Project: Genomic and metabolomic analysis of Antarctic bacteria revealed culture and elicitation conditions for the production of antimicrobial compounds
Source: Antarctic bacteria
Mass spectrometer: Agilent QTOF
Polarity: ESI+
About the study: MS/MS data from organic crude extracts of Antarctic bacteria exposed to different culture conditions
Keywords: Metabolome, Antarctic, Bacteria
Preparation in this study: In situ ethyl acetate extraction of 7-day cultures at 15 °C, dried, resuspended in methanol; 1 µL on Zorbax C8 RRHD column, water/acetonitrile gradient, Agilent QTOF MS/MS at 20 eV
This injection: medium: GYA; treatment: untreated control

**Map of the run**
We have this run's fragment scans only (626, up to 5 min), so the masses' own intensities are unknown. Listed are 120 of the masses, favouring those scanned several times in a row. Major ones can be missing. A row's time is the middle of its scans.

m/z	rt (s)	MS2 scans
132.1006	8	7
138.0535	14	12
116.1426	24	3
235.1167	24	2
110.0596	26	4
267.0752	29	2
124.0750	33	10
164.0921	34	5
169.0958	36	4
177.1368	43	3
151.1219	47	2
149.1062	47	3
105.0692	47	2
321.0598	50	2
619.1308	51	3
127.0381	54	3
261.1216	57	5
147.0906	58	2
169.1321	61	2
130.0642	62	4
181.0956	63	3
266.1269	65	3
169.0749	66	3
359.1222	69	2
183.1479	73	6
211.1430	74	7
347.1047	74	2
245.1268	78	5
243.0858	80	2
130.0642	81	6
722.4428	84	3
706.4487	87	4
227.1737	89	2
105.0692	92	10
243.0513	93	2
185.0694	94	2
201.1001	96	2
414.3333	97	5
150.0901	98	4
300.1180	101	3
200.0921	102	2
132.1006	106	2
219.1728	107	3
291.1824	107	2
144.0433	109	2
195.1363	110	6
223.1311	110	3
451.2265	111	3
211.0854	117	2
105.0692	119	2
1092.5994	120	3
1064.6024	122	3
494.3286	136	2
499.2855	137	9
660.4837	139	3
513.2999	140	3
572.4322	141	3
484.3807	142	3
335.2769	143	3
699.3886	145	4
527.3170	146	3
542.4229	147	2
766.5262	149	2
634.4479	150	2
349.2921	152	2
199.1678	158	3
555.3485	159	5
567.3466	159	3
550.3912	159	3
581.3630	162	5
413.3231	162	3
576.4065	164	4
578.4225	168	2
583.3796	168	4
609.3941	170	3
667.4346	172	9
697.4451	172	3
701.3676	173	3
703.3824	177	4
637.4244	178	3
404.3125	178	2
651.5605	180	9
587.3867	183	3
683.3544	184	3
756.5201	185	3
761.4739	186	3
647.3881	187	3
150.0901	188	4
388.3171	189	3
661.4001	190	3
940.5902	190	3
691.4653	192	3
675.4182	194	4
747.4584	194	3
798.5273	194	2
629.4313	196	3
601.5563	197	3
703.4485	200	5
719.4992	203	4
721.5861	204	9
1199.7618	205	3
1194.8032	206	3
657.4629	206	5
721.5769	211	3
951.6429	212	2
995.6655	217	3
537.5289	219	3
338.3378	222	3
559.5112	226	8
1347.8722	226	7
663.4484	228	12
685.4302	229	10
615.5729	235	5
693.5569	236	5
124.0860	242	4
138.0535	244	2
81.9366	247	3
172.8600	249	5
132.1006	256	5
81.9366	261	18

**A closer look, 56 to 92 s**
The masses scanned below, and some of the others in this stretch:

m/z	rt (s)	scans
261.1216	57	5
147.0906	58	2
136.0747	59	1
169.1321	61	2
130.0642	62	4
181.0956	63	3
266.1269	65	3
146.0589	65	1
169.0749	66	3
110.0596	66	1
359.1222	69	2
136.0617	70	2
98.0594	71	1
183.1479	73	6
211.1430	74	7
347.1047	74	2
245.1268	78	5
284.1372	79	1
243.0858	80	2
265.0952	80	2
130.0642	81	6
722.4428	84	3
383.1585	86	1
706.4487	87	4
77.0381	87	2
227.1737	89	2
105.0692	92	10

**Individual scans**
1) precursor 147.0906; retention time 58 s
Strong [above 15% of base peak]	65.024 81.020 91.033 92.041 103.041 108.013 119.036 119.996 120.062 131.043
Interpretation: Best ion formula, uncertain: C9H11N2+. This scan alone may not settle the call.

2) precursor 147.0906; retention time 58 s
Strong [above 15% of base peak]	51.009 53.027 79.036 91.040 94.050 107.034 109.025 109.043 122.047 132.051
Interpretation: Best ion formula, uncertain: C9H11N2+. This scan alone may not settle the call. Some main peaks are unassigned, so the spectrum may be mixed.

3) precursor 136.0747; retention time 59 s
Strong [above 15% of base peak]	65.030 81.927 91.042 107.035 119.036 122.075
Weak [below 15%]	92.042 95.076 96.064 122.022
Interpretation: Best ion formula, uncertain: C8H10NO+.

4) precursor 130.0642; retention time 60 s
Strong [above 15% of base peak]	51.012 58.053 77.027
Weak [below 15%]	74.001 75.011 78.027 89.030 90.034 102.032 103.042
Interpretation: Best ion formula, uncertain: C9H8N+. Confidence 0.53.
Peaks:
- m/z 90.034 C6H4N+ (loss of C3H4)
Ranked candidates for C9H7N [M+H]+:
- Quinoline, c1ccc2ncccc2c1 (0.23)
- something else (0.77)

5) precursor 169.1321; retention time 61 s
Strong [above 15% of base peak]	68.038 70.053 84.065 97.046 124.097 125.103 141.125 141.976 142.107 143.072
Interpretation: Best ion formula, uncertain: C9H17N2O+. This scan alone may not settle the call.

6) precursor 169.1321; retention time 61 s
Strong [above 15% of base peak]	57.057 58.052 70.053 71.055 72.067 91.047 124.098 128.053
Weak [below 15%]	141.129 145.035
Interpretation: C9H17N2O+; most likely C9H16N2O as [M+H]+. No structure assigned. This scan alone may not settle the call. Confidence 0.77.

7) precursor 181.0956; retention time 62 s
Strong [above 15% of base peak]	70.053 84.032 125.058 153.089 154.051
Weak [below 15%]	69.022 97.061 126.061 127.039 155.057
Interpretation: Ion formula C9H13N2O2+; adduct and structure open. This scan alone may not settle the call. Confidence 0.91.
Peaks:
- m/z 125.058 C7H9O2+ (loss of C2H4N2)

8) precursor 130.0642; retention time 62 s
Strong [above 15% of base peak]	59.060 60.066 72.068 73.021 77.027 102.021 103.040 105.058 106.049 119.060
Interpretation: Ion formula C9H8N+; adduct and structure open. This scan alone may not settle the call.

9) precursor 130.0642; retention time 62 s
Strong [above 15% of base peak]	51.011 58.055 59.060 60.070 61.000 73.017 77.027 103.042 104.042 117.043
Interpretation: Ion formula C9H8N+; adduct and structure open. This scan alone may not settle the call.

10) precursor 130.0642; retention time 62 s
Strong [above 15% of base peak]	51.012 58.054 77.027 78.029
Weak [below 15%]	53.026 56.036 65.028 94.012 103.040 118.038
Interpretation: Best ion formula, uncertain: C9H8N+. Some main peaks are unassigned, so the spectrum may be mixed.

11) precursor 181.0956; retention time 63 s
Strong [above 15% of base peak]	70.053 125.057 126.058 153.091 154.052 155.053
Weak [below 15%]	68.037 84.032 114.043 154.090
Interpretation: Ion formula C9H13N2O2+; adduct and structure open. This scan alone may not settle the call.

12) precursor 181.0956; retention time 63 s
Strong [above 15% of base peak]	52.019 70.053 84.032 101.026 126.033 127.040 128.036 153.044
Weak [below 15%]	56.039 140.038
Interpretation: Ion formula C9H13N2O2+; adduct and structure open. This scan alone may not settle the call. Confidence 0.96.
Peaks:
- m/z 52.019 C3H2N+ (loss of C6H11NO2)

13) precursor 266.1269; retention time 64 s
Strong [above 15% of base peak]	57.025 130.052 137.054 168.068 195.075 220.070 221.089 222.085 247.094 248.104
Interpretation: Best ion formula, uncertain: C16H16N3O+. Another ion of the same compound would help confirm this. Some main peaks are unassigned, so the spectrum may be mixed.

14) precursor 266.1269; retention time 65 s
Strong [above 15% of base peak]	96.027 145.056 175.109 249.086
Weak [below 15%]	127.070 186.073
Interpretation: Best ion formula, uncertain: C16H16N3O+. Another ion of the same compound would help confirm this.

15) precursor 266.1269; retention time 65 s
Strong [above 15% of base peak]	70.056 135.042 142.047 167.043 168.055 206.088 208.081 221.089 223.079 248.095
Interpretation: Best ion formula, uncertain: C16H16N3O+. Another ion of the same compound would help confirm this.

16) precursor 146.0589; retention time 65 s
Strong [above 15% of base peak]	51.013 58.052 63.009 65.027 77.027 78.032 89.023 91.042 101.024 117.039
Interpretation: Best ion formula, uncertain: C9H8NO+. Confidence 0.50.

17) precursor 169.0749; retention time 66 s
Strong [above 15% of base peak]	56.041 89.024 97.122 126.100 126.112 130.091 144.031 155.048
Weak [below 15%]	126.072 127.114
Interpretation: Ion formula C11H9N2+; adduct and structure open. This scan alone may not settle the call.

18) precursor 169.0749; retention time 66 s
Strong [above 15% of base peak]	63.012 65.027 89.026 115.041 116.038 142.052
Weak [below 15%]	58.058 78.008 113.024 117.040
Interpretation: C11H9N2+; most likely C11H8N2 as [M+H]+. No structure assigned. This scan alone may not settle the call. Confidence 0.91.
Ranked candidates for C11H8N2 [M+H]+:
- Norharman, c1ccc2c(c1)[nH]c1cnccc12 (0.35)
- 5-Carboline, c1ccc2c(c1)[nH]c1ccncc12 (0.04)
- Carboline, c1ccc2c(c1)[nH]c1ncccc12 (0.04)
- N#CC1C2=CC=NC2=CC2=CCC21 (0.03)
- something else (0.54)

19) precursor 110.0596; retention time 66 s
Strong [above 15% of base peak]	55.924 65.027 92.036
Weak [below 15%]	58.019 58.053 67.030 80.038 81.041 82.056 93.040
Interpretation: C6H8NO+; most likely C6H7NO as [M+H]+. No structure assigned.

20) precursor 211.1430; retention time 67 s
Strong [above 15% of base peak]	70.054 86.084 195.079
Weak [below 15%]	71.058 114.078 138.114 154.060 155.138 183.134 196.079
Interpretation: C11H19N2O2+; most likely C11H18N2O2 as [M+H]+. No structure assigned. This scan alone may not settle the call. Confidence 0.81.

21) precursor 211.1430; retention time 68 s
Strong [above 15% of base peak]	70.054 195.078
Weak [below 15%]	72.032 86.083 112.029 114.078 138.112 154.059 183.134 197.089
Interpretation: C11H19N2O2+; most likely C11H18N2O2 as [M+H]+. No structure assigned. This scan alone may not settle the call. Confidence 0.81.

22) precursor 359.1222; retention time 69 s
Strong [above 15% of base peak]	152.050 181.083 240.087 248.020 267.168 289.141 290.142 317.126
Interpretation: Best ion formula, uncertain: C22H16N4Na+. Another ion of the same compound would help confirm this.

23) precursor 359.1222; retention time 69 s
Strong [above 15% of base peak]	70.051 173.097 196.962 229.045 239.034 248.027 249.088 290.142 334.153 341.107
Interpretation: Best ion formula, uncertain: C22H16N4Na+. Another ion of the same compound would help confirm this.

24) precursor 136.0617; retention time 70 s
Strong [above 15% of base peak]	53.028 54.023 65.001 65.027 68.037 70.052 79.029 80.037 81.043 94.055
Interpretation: Best ion formula, uncertain: C5H6N5+.

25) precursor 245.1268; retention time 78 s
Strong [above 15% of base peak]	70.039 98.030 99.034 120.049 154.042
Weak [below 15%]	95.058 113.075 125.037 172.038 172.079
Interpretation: Best ion formula, uncertain: C14H17N2O2+. This scan alone may not settle the call. Some main peaks are unassigned, so the spectrum may be mixed.

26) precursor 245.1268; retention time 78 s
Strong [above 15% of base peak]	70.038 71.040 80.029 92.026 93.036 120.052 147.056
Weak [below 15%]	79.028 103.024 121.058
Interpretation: Best ion formula, uncertain: C14H17N2O2+. This scan alone may not settle the call. Some main peaks are unassigned, so the spectrum may be mixed.

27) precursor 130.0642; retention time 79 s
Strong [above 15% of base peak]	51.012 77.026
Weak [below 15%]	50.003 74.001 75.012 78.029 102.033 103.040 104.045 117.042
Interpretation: Best ion formula, uncertain: C9H8N+. Confidence 0.53.
Peaks:
- m/z 102.033 C7H4N+ (loss of C2H4)
Ranked candidates for C9H7N [M+H]+:
- Quinoline, c1ccc2ncccc2c1 (0.23)
- something else (0.77)

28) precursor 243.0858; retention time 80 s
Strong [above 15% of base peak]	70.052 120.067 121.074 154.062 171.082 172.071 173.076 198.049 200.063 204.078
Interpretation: Best ion formula, uncertain: C12H11N4O2+. This scan alone may not settle the call. Some main peaks are unassigned, so the spectrum may be mixed.

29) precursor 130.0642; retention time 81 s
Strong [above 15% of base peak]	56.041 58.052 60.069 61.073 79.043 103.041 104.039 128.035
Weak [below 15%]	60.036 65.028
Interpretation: Ion formula C9H8N+; adduct and structure open. This scan alone may not settle the call.

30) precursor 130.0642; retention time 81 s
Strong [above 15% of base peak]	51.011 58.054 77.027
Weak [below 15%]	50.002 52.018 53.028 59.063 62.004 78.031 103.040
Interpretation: Best ion formula, uncertain: C9H8N+. Confidence 0.53.
Peaks:
- m/z 62.004 C4N+ (loss of C5H8)
- m/z 52.018 C3H2N+ (loss of C6H6)
- m/z 50.002 C3N+ (loss of C6H8)
Ranked candidates for C9H7N [M+H]+:
- Quinoline, c1ccc2ncccc2c1 (0.22)
- something else (0.78)

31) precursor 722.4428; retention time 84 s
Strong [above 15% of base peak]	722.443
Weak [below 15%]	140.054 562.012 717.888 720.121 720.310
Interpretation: Best ion formula, uncertain: C39H64NO11+. This scan alone may not settle the call.

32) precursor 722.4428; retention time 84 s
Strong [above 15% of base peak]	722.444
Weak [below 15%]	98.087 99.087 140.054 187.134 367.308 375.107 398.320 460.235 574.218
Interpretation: C39H64NO11+; most likely C39H63NO11 as [M+H]+. No structure assigned. This scan alone may not settle the call. Confidence 0.75.
Peaks:
- m/z 722.444 C39H64NO11+ (precursor)
- m/z 460.235 C25H34NO7+
- m/z 375.107 C19H19O8+
- m/z 187.134 C10H19O3+
- m/z 140.054 C3H10NO5+
Ranked candidates for C39H63NO11 [M+H]+:
- beta2-Solanine, CC1CCC2C(C)C3C(CC4C5CC=C6CC(OC7OC(CO)C(O)C(OC8OC(CO)C(O)C(O)C8O)C7O)CCC6(C)C5CCC43C)N2C1 (0.34)
- CC1CCC2C(C)C3C(CC4C5CC=C6CC(OC7OC(COC8OC(CO)C(O)C(O)C8O)C(O)C(O)C7O)CCC6(C)C5CCC43C)N2C1 (0.05)
- something else (0.61)

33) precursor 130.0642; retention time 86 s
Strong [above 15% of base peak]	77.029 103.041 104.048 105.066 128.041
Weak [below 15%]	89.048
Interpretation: Ion formula C9H8N+; adduct and structure open. This scan alone may not settle the call.

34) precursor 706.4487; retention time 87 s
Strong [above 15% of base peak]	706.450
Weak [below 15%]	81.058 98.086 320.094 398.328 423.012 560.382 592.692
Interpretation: Tentatively beta-Chaconine, CC1CCC2C(C)C3C(CC4C5CC=C6CC(OC7OC(CO)C(O)C(O)C7OC7OC(C)C(O)C(O)C7O)CCC6(C)C5CCC43C)N2C1 or a related isomer (C39H63NO10, [M+H]+). This scan alone may not settle the call. Confidence 0.67.
Peaks:
- m/z 706.450 C39H64NO10+ (precursor)
- m/z 398.328 C23H44NO4+
- m/z 320.094 C12H18NO9+
Ranked candidates for C39H63NO10 [M+H]+:
- beta-Chaconine, CC1CCC2C(C)C3C(CC4C5CC=C6CC(OC7OC(CO)C(O)C(O)C7OC7OC(C)C(O)C(O)C7O)CCC6(C)C5CCC43C)N2C1 (0.33)
- beta2-Chaconine, CC1CCC2C(C)C3C(CC4C5CC=C6CC(OC7OC(CO)C(OC8OC(C)C(O)C(O)C8O)C(O)C7O)CCC6(C)C5CCC43C)N2C1 (0.05)
- CC1CCC(C(C)C2(C)CCC3C2=CCC2C3CC=C3CC(OC4OC(CO)C(O)C(O)C4OC4OC(C)C(O)C(O)C4O)CCC32C)NC1 (0.03)
- something else (0.59)

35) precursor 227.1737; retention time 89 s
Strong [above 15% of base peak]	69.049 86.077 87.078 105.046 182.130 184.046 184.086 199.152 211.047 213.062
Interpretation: Best ion formula, uncertain: C12H23N2O2+. This scan alone may not settle the call. Some main peaks are unassigned, so the spectrum may be mixed.

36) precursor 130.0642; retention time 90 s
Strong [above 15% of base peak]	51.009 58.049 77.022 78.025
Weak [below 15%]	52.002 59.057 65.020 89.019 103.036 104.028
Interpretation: Ion formula C9H8N+; adduct and structure open. This scan alone may not settle the call. Some main peaks are unassigned, so the spectrum may be mixed.

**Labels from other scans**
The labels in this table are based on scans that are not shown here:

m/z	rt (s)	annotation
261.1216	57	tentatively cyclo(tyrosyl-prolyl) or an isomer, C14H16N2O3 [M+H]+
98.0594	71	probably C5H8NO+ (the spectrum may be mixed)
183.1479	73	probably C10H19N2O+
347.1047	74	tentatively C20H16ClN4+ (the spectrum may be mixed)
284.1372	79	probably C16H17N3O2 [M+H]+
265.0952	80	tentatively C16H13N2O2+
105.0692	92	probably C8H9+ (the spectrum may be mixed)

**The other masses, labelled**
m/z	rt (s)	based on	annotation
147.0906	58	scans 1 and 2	tentatively C9H11N2+
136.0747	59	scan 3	tentatively C8H10NO+
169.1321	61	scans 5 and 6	probably C9H16N2O [M+H]+
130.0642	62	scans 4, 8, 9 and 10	tentatively C9H8N+
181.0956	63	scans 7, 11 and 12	probably C9H13N2O2+
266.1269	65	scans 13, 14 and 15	tentatively C16H16N3O+ (the spectrum may be mixed)
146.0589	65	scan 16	tentatively C9H8NO+
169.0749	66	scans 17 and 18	probably C11H8N2 [M+H]+
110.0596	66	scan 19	probably C6H7NO [M+H]+
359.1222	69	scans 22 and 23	tentatively C22H16N4Na+
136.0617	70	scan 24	tentatively C5H6N5+
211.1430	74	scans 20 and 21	probably C11H18N2O2 [M+H]+
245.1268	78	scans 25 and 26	tentatively C14H17N2O2+ (the spectrum may be mixed)
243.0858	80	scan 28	tentatively C12H11N4O2+ (the spectrum may be mixed)
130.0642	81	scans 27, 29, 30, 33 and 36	tentatively C9H8N+
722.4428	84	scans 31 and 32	probably C39H63NO11 [M+H]+
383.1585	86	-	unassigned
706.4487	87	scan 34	tentatively beta-Chaconine or an isomer, C39H63NO10 [M+H]+
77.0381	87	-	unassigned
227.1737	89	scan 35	tentatively C12H23N2O2+ (the spectrum may be mixed)